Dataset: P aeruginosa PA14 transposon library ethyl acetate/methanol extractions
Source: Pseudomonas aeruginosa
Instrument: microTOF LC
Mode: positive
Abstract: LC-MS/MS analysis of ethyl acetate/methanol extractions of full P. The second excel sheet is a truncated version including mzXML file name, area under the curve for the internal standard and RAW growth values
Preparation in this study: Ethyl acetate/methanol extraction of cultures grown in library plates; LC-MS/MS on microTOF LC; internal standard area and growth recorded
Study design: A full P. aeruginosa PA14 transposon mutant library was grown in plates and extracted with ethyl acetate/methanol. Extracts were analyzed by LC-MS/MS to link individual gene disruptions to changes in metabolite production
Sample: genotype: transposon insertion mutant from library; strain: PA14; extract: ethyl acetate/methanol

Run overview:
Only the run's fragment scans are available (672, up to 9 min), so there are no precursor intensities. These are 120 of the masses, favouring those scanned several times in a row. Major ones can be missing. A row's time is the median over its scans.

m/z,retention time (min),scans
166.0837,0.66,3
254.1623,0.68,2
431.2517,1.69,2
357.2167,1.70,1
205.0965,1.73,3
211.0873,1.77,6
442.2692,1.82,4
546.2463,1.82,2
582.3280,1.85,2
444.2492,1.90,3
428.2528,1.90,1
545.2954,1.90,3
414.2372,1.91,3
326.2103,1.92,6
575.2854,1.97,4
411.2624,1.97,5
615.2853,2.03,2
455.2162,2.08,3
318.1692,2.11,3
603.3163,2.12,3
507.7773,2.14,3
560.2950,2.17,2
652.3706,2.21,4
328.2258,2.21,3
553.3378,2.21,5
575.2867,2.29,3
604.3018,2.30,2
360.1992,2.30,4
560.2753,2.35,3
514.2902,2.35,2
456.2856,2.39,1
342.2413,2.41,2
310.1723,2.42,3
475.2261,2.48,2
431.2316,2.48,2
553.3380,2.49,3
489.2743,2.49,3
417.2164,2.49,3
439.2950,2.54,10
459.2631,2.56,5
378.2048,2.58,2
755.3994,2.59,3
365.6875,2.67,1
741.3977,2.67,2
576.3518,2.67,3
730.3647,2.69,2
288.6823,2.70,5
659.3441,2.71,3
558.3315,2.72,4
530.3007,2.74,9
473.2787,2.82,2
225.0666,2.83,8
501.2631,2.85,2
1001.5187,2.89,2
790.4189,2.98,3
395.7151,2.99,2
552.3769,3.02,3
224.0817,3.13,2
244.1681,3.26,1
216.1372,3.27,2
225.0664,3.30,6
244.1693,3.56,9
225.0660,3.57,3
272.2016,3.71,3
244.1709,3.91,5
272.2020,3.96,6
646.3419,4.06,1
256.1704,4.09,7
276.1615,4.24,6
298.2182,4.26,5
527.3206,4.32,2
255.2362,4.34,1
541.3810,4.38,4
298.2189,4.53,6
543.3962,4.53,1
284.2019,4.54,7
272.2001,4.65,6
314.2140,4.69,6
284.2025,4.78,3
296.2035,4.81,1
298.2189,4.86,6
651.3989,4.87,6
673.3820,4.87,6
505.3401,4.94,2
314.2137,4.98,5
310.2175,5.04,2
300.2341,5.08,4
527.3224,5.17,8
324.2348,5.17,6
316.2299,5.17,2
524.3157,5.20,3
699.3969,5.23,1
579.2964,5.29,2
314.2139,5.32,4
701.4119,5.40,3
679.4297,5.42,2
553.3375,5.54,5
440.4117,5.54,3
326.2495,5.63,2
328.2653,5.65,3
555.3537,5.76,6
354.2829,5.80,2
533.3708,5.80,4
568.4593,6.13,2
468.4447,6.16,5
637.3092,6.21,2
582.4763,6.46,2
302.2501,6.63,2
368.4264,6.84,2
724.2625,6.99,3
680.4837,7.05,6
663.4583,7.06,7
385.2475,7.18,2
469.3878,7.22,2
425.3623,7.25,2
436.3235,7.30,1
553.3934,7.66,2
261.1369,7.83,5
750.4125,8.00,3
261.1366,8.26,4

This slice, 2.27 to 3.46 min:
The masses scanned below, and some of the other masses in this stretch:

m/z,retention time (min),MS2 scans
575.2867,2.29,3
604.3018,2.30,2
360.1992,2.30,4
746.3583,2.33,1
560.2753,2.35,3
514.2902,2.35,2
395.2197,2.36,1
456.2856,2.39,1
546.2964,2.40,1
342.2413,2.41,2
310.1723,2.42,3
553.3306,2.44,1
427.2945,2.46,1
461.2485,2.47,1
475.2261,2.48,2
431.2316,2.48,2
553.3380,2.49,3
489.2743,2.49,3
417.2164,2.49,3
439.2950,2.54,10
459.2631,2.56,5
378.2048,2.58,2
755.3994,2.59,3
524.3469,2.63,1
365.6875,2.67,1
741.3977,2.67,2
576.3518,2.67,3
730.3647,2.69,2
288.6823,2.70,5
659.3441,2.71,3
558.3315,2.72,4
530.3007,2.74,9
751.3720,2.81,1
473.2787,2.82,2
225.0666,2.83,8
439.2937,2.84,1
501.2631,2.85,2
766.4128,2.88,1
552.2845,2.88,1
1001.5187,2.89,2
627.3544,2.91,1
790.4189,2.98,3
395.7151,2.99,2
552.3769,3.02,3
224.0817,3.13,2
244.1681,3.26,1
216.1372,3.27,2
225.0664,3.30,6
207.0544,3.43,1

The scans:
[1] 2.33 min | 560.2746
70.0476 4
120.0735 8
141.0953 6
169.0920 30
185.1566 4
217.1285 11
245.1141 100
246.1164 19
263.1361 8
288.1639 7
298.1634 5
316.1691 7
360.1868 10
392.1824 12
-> Likely CC(N)C(=O)N1CCCC1C(=O)NC(Cc1ccccc1)C(=O)N1CCCC1C(=O)NC(CCC(=O)O)C(=O)O or a close isomer (C27H37N5O8, [M+H]+). Confidence 0.72.
Fragment ions:
- 360.1868 C14H26N5O6+
- 288.1639 C11H22N5O4+
- 245.1141 C10H17N2O5+
- 217.1285 C8H17N4O3+

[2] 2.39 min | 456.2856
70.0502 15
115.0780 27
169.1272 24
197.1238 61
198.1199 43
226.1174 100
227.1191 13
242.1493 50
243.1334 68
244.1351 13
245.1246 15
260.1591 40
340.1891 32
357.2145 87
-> C21H38N5O6+; most likely C21H37N5O6 as [M+H]+. No structure assigned. This scan alone may not settle the call. Confidence 0.80.
Fragment ions:
- 357.2145 C16H29N4O5+ loss of C5H9NO
- 260.1591 C11H22N3O4+
- 245.1246 C9H17N4O4+
- 243.1334 C11H19N2O4+
- 242.1493 C11H20N3O3+
- 226.1174 C10H16N3O3+
- 197.1238 C5H17N4O4+

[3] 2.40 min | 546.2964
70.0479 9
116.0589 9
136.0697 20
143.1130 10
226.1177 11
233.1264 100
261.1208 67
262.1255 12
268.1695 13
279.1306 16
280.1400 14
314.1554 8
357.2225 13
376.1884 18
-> Tentatively CC(N)C(=O)NC(C(=O)N1CCCC1C(=O)NC(Cc1ccc(O)cc1)C(=O)N1CCCC1C(=O)O)C(C)C or a related isomer (C27H39N5O7, [M+H]+). Confidence 0.52. Class: Polypeptides. This scan alone may not settle the call.
Fragment ions:
- 268.1695 C18H22NO+
- 226.1177 C10H16N3O3+

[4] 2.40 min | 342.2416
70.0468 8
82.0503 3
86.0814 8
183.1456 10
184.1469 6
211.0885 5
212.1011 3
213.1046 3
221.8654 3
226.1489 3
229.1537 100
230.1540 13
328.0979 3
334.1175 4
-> Likely diprotin A, CCC(C)C(N)C(=O)N1CCCC1C(=O)NC(C(=O)O)C(C)CC or a close isomer (C17H31N3O4, [M+H]+). Confidence 0.86.
Ranked candidates for C17H31N3O4 [M+H]+:
- diprotin A, CCC(C)C(N)C(=O)N1CCCC1C(=O)NC(C(=O)O)C(C)CC 36%
- Ile-Pro-Leu, CCC(C)C(N)C(=O)N1CCCC1C(=O)NC(CC(C)C)C(=O)O 6%
- Leu-Pro-Ile, CCC(C)C(NC(=O)C1CCCN1C(=O)C(N)CC(C)C)C(=O)O 5%
- not listed 53%
Fragment ions:
- 230.1540 C15H20NO+
- 229.1537 C11H21N2O3+

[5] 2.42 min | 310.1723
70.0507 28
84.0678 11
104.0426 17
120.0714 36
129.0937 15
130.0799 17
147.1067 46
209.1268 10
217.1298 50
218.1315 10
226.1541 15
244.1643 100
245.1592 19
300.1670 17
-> Tentative composition C19H21FN3+. This scan alone may not settle the call. Much of the strong signal is not assigned to this ion.

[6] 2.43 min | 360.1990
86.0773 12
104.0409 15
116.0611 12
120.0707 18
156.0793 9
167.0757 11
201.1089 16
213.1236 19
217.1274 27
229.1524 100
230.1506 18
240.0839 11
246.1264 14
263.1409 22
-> Tentative composition C16H30N3O4S+. This scan alone may not settle the call. Confidence 0.65.
Ranked candidates for C16H29N3O4S [M+H]+:
- Met-Pro-Ile, CCC(C)C(NC(=O)C1CCCN1C(=O)C(N)CCSC)C(=O)O 24%
- Met-Pro-Leu, CSCCC(N)C(=O)N1CCCC1C(=O)NC(CC(C)C)C(=O)O 7%
- not listed 69%
Fragment ions:
- 230.1506 C10H20N3O3+
- 229.1524 C11H21N2O3+
- 217.1274 C11H21O2S+
- 213.1236 C10H17N2O3+
- 156.0793 C11H10N+

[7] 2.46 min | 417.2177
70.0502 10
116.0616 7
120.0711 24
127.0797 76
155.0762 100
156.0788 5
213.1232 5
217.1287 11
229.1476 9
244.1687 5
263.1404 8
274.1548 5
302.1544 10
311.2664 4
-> C21H29N4O5+; most likely C21H28N4O5 as [M+H]+. No structure assigned. This scan alone may not settle the call. Confidence 0.70.
Ranked candidates for C21H28N4O5 [M+H]+:
- NC(Cc1ccccc1)C(=O)N1CCCC1C(=O)NCC(=O)N1CCCC1C(=O)O 14%
- NCC(=O)N1CCCC1C(=O)NC(Cc1ccccc1)C(=O)N1CCCC1C(=O)O (in silico) 4%
- O=C(CNC(=O)C1CCCN1)NC(Cc1ccccc1)C(=O)N1CCCC1C(=O)O (in silico) 3%
- not listed 79%
Fragment ions:
- 274.1548 C15H20N3O2+
- 244.1687 C16H22NO+
- 217.1287 C8H17N4O3+
- 213.1232 C10H17N2O3+

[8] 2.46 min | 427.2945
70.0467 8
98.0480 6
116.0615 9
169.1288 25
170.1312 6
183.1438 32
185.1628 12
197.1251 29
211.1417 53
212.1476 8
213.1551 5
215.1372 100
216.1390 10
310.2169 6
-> C21H39N4O5+; most likely C21H38N4O5 as [M+H]+. No structure assigned. Confidence 0.90. Class: Polypeptides. This scan alone may not settle the call.
Ranked candidates for C21H38N4O5 [M+H]+:
- CC(C)CC(N)C(=O)NC(C(=O)N1CCCC1C(=O)NC(C(=O)O)C(C)C)C(C)C (in silico) 4%
- CC(C)CC(NC(=O)C(N)C(C)C)C(=O)N1CCCC1C(=O)NC(C(=O)O)C(C)C 3%
- CCC(C)C(N)C(=O)NC(C(=O)N1CCCC1C(=O)NC(C(=O)O)C(C)C)C(C)C (in silico) 3%
- CCC(C)C(NC(=O)C(N)C(C)C)C(=O)N1CCCC1C(=O)NC(C(=O)O)C(C)C (in silico) 3%
- not listed 87%
Fragment ions:
- 215.1372 C10H19N2O3+
- 197.1251 C5H17N4O4+
- 185.1628 C10H21N2O+

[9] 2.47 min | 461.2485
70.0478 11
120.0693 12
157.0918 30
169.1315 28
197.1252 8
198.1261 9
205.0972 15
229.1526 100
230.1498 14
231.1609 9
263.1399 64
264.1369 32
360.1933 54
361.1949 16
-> Tentative composition C20H37N4O6S+. This scan alone may not settle the call. Confidence 0.69.
Ranked candidates for C20H36N4O6S [M+H]+:
- CCC(C)C(NC(=O)C1CCCN1C(=O)C(CCSC)NC(=O)C(N)C(C)O)C(=O)O (in silico) 7%
- CSCCC(NC(=O)C(N)C(C)O)C(=O)N1CCCC1C(=O)NC(CC(C)C)C(=O)O (in silico) 3%
- not listed 90%
Fragment ions:
- 230.1498 C10H20N3O3+
- 229.1526 C11H21N2O3+
- 205.0972 C11H13N2O2+
- 198.1261 C14H16N+
- 197.1252 C5H17N4O4+

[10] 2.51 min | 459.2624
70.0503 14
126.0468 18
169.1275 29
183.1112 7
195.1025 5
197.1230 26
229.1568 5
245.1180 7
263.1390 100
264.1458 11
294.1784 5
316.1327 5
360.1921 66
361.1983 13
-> Tentative composition C24H35N4O5+. This scan alone may not settle the call. Confidence 0.74.
Ranked candidates for C24H34N4O5 [M+H]+:
- CC(C)C(N)C(=O)N1CCCC1C(=O)N1CCCC1C(=O)NC(Cc1ccccc1)C(=O)O (in silico) 7%
- CC(C)C(NC(=O)C1CCCN1)C(=O)N1CCCC1C(=O)NC(Cc1ccccc1)C(=O)O (in silico) 4%
- not listed 89%
Fragment ions:
- 360.1921 C19H26N3O4+ loss of C5H9NO
- 294.1784 C15H24N3O3+
- 263.1390 C14H19N2O3+
- 245.1180 C15H17O3+
- 197.1230 C5H17N4O4+
- 195.1025 C11H15O3+
- 183.1112 C9H15N2O2+

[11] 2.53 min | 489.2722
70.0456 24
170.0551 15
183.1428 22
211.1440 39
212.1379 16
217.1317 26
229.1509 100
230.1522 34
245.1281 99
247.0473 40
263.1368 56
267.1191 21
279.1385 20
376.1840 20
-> Ion formula C25H37N4O6+; adduct and structure open. Confidence 0.93. Class: Polypeptides. This scan alone may not settle the call.
Fragment ions:
- 376.1840 C19H26N3O5+
- 279.1385 C19H19O2+
- 267.1191 C21H15+
- 245.1281 C14H17N2O2+
- 212.1379 C10H18N3O2+
- 211.1440 C11H19N2O2+
- 170.0551 C6H8N3O3+

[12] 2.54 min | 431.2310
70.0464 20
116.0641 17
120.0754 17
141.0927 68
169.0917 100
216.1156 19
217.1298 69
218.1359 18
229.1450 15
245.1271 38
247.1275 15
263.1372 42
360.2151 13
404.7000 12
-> C22H31N4O5+; most likely C22H30N4O5 as [M+H]+. No structure assigned. Confidence 0.87. Class: Polypeptides. This scan alone may not settle the call.
Ranked candidates for C22H30N4O5 [M+H]+:
- CC(N)C(=O)N1CCCC1C(=O)NC(Cc1ccccc1)C(=O)N1CCCC1C(=O)O (in silico) 17%
- not listed 83%
Fragment ions:
- 360.2151 C21H30NO4+ loss of CHN3O
- 247.1275 C10H19N2O5+
- 217.1298 C8H17N4O3+
- 141.0927 C8H13O2+
- 120.0754 C3H10N3O2+

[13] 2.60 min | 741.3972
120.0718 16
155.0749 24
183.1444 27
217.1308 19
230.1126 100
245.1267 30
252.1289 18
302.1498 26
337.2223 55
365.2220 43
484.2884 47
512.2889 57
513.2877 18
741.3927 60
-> Tentatively CCC(C)C(NC(=O)C1CCCN1C(=O)CNC(=O)C1CCCN1C(=O)C(N)Cc1ccccc1)C(=O)N1CCCC1C(=O)NC(CC(N)=O)C(=O)O or a related isomer (C36H52N8O9, [M+H]+). Confidence 0.61.
Fragment ions:
- 741.3927 precursor
- 302.1498 C16H20N3O3+
- 252.1289 C7H18N5O5+

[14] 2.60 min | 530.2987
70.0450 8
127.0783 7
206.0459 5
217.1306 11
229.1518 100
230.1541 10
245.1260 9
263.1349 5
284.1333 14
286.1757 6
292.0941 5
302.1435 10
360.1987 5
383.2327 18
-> C27H40N5O6+; most likely C27H39N5O6 as [M+H]+. No structure assigned. This scan alone may not settle the call. Confidence 0.77.
Ranked candidates for C27H39N5O6 [M+H]+:
- CCC(C)C(NC(=O)C1CCCN1C(=O)CNC(=O)C1CCCN1C(=O)C(N)Cc1ccccc1)C(=O)O 26%
- CC(C)CC(NC(=O)C1CCCN1C(=O)CNC(=O)C1CCCN1C(=O)C(N)Cc1ccccc1)C(=O)O (in silico) 6%
- CCC(C)C(NC(=O)C1CCCN1C(=O)C(Cc1ccccc1)NC(=O)C1CCCN1C(=O)CN)C(=O)O 3%
- not listed 65%
Fragment ions:
- 302.1435 C11H20N5O5+
- 292.0941 C13H14N3O5+
- 286.1757 C13H24N3O4+
- 284.1333 C11H18N5O4+
- 263.1349 C9H19N4O5+
- 217.1306 C8H17N4O3+

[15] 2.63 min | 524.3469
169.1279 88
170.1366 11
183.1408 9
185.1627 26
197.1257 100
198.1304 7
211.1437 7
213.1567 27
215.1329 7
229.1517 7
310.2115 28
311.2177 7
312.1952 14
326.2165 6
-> Tentatively CC(C)CC(NC(=O)C(N)C(C)C)C(=O)N1CCCC1C(=O)NC(C(=O)N1CCCC1C(=O)O)C(C)C or a related isomer (C26H45N5O6, [M+H]+). Confidence 0.53. Class: Polypeptides. This scan alone may not settle the call.
Fragment ions:
- 326.2165 C15H28N5O3+
- 312.1952 C15H26N3O4+
- 211.1437 C11H19N2O2+
- 197.1257 C5H17N4O4+

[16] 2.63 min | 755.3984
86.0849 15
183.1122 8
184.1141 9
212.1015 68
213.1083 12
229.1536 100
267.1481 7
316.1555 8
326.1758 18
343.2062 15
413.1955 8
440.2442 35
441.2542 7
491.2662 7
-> C33H55N8O12+; most likely C33H54N8O12 as [M+H]+. No structure assigned. This scan alone may not settle the call. Confidence 0.83.

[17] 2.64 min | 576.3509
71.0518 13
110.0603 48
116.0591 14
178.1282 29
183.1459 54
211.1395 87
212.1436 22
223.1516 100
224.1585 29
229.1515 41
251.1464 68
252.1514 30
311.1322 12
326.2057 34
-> Tentative composition C28H46N7O6+. Confidence 0.56.
Ranked candidates for C28H45N7O6 [M+H]+:
- CC(C)CC(NC(=O)C1CCCN1C(=O)C(CC(C)C)NC(=O)C(N)Cc1cnc[nH]1)C(=O)N1CCCC1C(=O)O 32%
- CC(C)CC(N)C(=O)NC(Cc1cnc[nH]1)C(=O)N1CCCC1C(=O)NC(CC(C)C)C(=O)N1CCCC1C(=O)O (in silico) 3%
- not listed 65%
Fragment ions:
- 224.1585 C8H22N3O4+
- 211.1395 C6H19N4O4+
- 178.1282 C5H16N5O2+
- 110.0603 C6H8NO+

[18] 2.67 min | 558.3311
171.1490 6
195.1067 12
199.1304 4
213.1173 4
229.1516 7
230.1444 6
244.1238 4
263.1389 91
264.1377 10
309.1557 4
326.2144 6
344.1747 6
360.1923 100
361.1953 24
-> C29H44N5O6+; most likely C29H43N5O6 as [M+H]+. No structure assigned. Confidence 0.86. Class: Polypeptides. This scan alone may not settle the call.
Fragment ions:
- 360.1923 C19H26N3O4+
- 344.1747 C17H22N5O3+
- 326.2144 C21H28NO2+
- 264.1377 C18H18NO+
- 263.1389 C14H19N2O3+
- 195.1067 C5H15N4O4+
- 171.1490 C9H19N2O+

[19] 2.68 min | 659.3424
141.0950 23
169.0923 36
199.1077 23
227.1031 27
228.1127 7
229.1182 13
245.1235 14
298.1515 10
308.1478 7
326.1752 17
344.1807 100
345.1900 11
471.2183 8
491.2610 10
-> C32H47N6O9+; most likely C32H46N6O9 as [M+H]+. No structure assigned. Confidence 0.92. Class: Carboxylic acids and derivatives. This scan alone may not settle the call.
Ranked candidates for C32H46N6O9 [M+H]+:
- CC(N)C(=O)N1CCCC1C(=O)NC(Cc1ccccc1)C(=O)N1CCCC1C(=O)NC(CCC(=O)O)C(=O)NC(C(=O)O)C(C)C (in silico) 20%
- not listed 80%
Fragment ions:
- 326.1752 C20H24NO3+
- 245.1235 C9H17N4O4+
- 228.1127 C13H14N3O+
- 199.1077 C9H15N2O3+

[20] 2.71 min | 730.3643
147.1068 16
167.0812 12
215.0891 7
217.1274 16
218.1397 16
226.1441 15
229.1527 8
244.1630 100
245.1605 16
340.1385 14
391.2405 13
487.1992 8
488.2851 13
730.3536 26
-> C35H52N7O8S+; most likely C35H51N7O8S as [M+H]+. No structure assigned. Confidence 0.91. Class: Polypeptides. This scan alone may not settle the call.
Ranked candidates for C35H51N7O8S [M+H]+:
- CSCCC(NC(=O)C1CCC(=O)N1)C(=O)N1CCCC1C(=O)NC(Cc1ccccc1)C(=O)N1CCCC1C(=O)NC(CCCCN)C(=O)O (in silico) 20%
- not listed 80%
Fragment ions:
- 730.3536 precursor
- 245.1605 C10H21N4O3+
- 244.1630 C11H22N3O3+
- 229.1527 C11H21N2O3+
- 167.0812 C8H11N2O2+

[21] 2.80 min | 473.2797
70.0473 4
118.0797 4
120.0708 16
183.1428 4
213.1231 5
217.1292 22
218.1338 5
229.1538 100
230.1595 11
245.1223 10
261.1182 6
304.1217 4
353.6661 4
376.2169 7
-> C25H37N4O5+; most likely C25H36N4O5 as [M+H]+. No structure assigned. Confidence 0.85. Class: Polypeptides. This scan alone may not settle the call.
Ranked candidates for C25H36N4O5 [M+H]+:
- CCC(C)C(NC(=O)C1CCCN1C(=O)C(Cc1ccccc1)NC(=O)C1CCCN1)C(=O)O (in silico) 15%
- CC(C)CC(NC(=O)C1CCCN1C(=O)C(Cc1ccccc1)NC(=O)C1CCCN1)C(=O)O (in silico) 3%
- not listed 82%
Fragment ions:
- 261.1182 C9H17N4O5+
- 245.1223 C9H17N4O4+
- 229.1538 C11H21N2O3+
- 217.1292 C8H17N4O3+
- 213.1231 C10H17N2O3+

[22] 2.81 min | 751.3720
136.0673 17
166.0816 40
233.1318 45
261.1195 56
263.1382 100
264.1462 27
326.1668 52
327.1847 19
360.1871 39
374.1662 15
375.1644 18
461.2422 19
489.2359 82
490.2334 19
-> Tentatively CC(C)C(NC(=O)C1CCCN1C(=O)C(N)Cc1ccc(O)cc1)C(=O)NC(CCC(=O)O)C(=O)N1CCCC1C(=O)NC(Cc1ccccc1)C(=O)O or a related isomer (C38H50N6O10, [M+H]+). This scan alone may not settle the call. Confidence 0.54.
Fragment ions:
- 263.1382 C14H19N2O3+
- 261.1195 C9H17N4O5+
- 233.1318 C18H17+
- 166.0816 C4H12N3O4+

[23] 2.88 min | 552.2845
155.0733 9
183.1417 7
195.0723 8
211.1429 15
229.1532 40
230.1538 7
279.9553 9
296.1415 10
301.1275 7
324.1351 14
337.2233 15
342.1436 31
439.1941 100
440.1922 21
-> C27H39N5NaO6+; most likely C27H39N5O6 as [M+Na]+. No structure assigned. This scan alone may not settle the call. Confidence 0.74.
Ranked candidates for C27H39N5O6 [M+Na]+:
- CC(C)CC(NC(=O)C1CCCN1C(=O)C(Cc1ccccc1)NC(=O)C1CCCN1C(=O)CN)C(=O)O 4%
- CCC(C)C(NC(=O)C1CCCN1C(=O)C(Cc1ccccc1)NC(=O)C1CCCN1C(=O)CN)C(=O)O 4%
- CCC(C)C(NC(=O)C1CCCN1C(=O)C(Cc1ccccc1)NC(=O)CNC(=O)C1CCCN1)C(=O)O (in silico) 4%
- not listed 88%

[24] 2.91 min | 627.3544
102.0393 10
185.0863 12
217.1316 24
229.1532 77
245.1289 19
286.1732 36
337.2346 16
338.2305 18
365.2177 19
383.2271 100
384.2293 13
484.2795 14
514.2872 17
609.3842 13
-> Tentative composition C32H47N6O7+. Confidence 0.56.
Ranked candidates for C32H46N6O7 [M+H]+:
- Isoleucine, L-prolyl-phenylalanyl-prolylglycyl-prolyl-, CCC(C)C(NC(=O)C1CCCN1C(=O)CNC(=O)C1CCCN1C(=O)C(Cc1ccccc1)NC(=O)C1CCCN1)C(=O)O 39%
- not listed 61%
Fragment ions:
- 245.1289 C14H17N2O2+
- 229.1532 C11H21N2O3+

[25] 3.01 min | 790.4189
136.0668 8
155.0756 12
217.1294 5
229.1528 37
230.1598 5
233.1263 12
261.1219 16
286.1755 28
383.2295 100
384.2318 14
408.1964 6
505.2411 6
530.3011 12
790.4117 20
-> Tentatively CCC(C)C(NC(=O)C1CCCN1C(=O)CNC(=O)C1CCCN1C(=O)C(Cc1ccccc1)NC(=O)C1CCCN1C(=O)C(N)Cc1ccc(O)cc1)C(=O)O or a related isomer (C41H55N7O9, [M+H]+). Confidence 0.61.
Fragment ions:
- 790.4117 precursor
- 230.1598 C9H20N5O2+
- 229.1528 C11H21N2O3+
- 217.1294 C8H17N4O3+

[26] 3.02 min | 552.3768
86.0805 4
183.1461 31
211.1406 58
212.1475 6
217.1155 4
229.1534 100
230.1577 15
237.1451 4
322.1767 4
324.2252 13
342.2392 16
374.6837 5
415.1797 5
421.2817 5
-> C28H50N5O6+; most likely C28H49N5O6 as [M+H]+. No structure assigned. Confidence 0.77.
Ranked candidates for C28H49N5O6 [M+H]+:
- CC(C)CC(N)C(=O)N1CCCC1C(=O)NC(CC(C)C)C(=O)N1CCCC1C(=O)NC(CC(C)C)C(=O)O 15%
- CCC(C)C(N)C(=O)N1CCCC1C(=O)NC(C(=O)N1CCCC1C(=O)NC(C(=O)O)C(C)CC)C(C)CC (in silico) 3%
- not listed 82%
Fragment ions:
- 229.1534 C11H21N2O3+
- 211.1406 C6H19N4O4+

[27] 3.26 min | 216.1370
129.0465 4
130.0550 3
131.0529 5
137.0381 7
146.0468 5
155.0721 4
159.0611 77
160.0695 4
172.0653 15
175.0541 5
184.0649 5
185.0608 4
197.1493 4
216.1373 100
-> Tentative composition C14H18NO+. This scan alone may not settle the call.

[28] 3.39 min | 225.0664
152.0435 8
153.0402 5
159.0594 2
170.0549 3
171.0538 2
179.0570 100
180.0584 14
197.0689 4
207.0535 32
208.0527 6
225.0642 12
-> Ion formula C13H9N2O2+; adduct and structure open. This scan alone may not settle the call.

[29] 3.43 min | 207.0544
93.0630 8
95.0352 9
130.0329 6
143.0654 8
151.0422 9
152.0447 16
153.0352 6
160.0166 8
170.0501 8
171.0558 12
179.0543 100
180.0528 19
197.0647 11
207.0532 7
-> Ion formula C13H7N2O+; adduct and structure open. This scan alone may not settle the call. Much of the strong signal is not assigned to this ion.

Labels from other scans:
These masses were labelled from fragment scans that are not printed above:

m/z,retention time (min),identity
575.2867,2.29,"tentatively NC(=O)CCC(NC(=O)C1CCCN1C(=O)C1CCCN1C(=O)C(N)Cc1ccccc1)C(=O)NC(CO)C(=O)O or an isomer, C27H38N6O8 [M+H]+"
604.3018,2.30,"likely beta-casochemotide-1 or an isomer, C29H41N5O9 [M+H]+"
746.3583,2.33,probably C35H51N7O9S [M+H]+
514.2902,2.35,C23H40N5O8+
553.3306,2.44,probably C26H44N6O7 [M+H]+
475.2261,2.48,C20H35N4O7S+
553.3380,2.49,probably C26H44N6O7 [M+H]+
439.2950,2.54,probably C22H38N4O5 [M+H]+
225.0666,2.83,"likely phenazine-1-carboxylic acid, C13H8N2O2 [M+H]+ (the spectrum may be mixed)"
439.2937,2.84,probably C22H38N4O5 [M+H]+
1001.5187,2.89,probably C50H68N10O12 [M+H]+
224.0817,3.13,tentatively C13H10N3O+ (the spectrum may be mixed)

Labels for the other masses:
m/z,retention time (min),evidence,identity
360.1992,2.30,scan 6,tentatively C16H30N3O4S+
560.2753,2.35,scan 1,"likely CC(N)C(=O)N1CCCC1C(=O)NC(Cc1ccccc1)C(=O)N1CCCC1C(=O)NC(CCC(=O)O)C(=O)O or an isomer, C27H37N5O8 [M+H]+"
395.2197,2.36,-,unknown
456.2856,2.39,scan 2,probably C21H37N5O6 [M+H]+
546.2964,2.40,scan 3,"tentatively CC(N)C(=O)NC(C(=O)N1CCCC1C(=O)NC(Cc1ccc(O)cc1)C(=O)N1CCCC1C(=O)O)C(C)C or an isomer, C27H39N5O7 [M+H]+"
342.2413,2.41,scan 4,"likely diprotin A or an isomer, C17H31N3O4 [M+H]+"
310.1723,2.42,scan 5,tentatively C19H21FN3+ (the spectrum may be mixed)
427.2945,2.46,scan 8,probably C21H38N4O5 [M+H]+
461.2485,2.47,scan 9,tentatively C20H37N4O6S+
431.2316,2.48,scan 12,probably C22H30N4O5 [M+H]+
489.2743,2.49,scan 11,probably C25H37N4O6+
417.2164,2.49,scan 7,probably C21H28N4O5 [M+H]+
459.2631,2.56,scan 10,tentatively C24H35N4O5+
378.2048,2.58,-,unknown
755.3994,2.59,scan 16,probably C33H54N8O12 [M+H]+
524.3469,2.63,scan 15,"tentatively CC(C)CC(NC(=O)C(N)C(C)C)C(=O)N1CCCC1C(=O)NC(C(=O)N1CCCC1C(=O)O)C(C)C or an isomer, C26H45N5O6 [M+H]+"
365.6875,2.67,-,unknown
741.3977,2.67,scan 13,"tentatively CCC(C)C(NC(=O)C1CCCN1C(=O)CNC(=O)C1CCCN1C(=O)C(N)Cc1ccccc1)C(=O)N1CCCC1C(=O)NC(CC(N)=O)C(=O)O or an isomer, C36H52N8O9 [M+H]+"
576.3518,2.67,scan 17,tentatively C28H46N7O6+
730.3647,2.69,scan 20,probably C35H51N7O8S [M+H]+
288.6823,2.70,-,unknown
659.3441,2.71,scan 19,probably C32H46N6O9 [M+H]+
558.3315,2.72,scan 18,probably C29H43N5O6 [M+H]+
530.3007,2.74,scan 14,probably C27H39N5O6 [M+H]+
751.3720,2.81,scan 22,"tentatively CC(C)C(NC(=O)C1CCCN1C(=O)C(N)Cc1ccc(O)cc1)C(=O)NC(CCC(=O)O)C(=O)N1CCCC1C(=O)NC(Cc1ccccc1)C(=O)O or an isomer, C38H50N6O10 [M+H]+"
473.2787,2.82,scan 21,probably C25H36N4O5 [M+H]+
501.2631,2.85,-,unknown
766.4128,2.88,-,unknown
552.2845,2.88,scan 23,probably C27H39N5O6 [M+Na]+
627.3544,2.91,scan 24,tentatively C32H47N6O7+
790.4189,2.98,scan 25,"tentatively CCC(C)C(NC(=O)C1CCCN1C(=O)CNC(=O)C1CCCN1C(=O)C(Cc1ccccc1)NC(=O)C1CCCN1C(=O)C(N)Cc1ccc(O)cc1)C(=O)O or an isomer, C41H55N7O9 [M+H]+"
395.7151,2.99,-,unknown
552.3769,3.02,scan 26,probably C28H49N5O6 [M+H]+
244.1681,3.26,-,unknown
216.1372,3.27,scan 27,tentatively C14H18NO+
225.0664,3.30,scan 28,probably C13H9N2O2+
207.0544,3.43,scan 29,probably C13H7N2O+ (the spectrum may be mixed)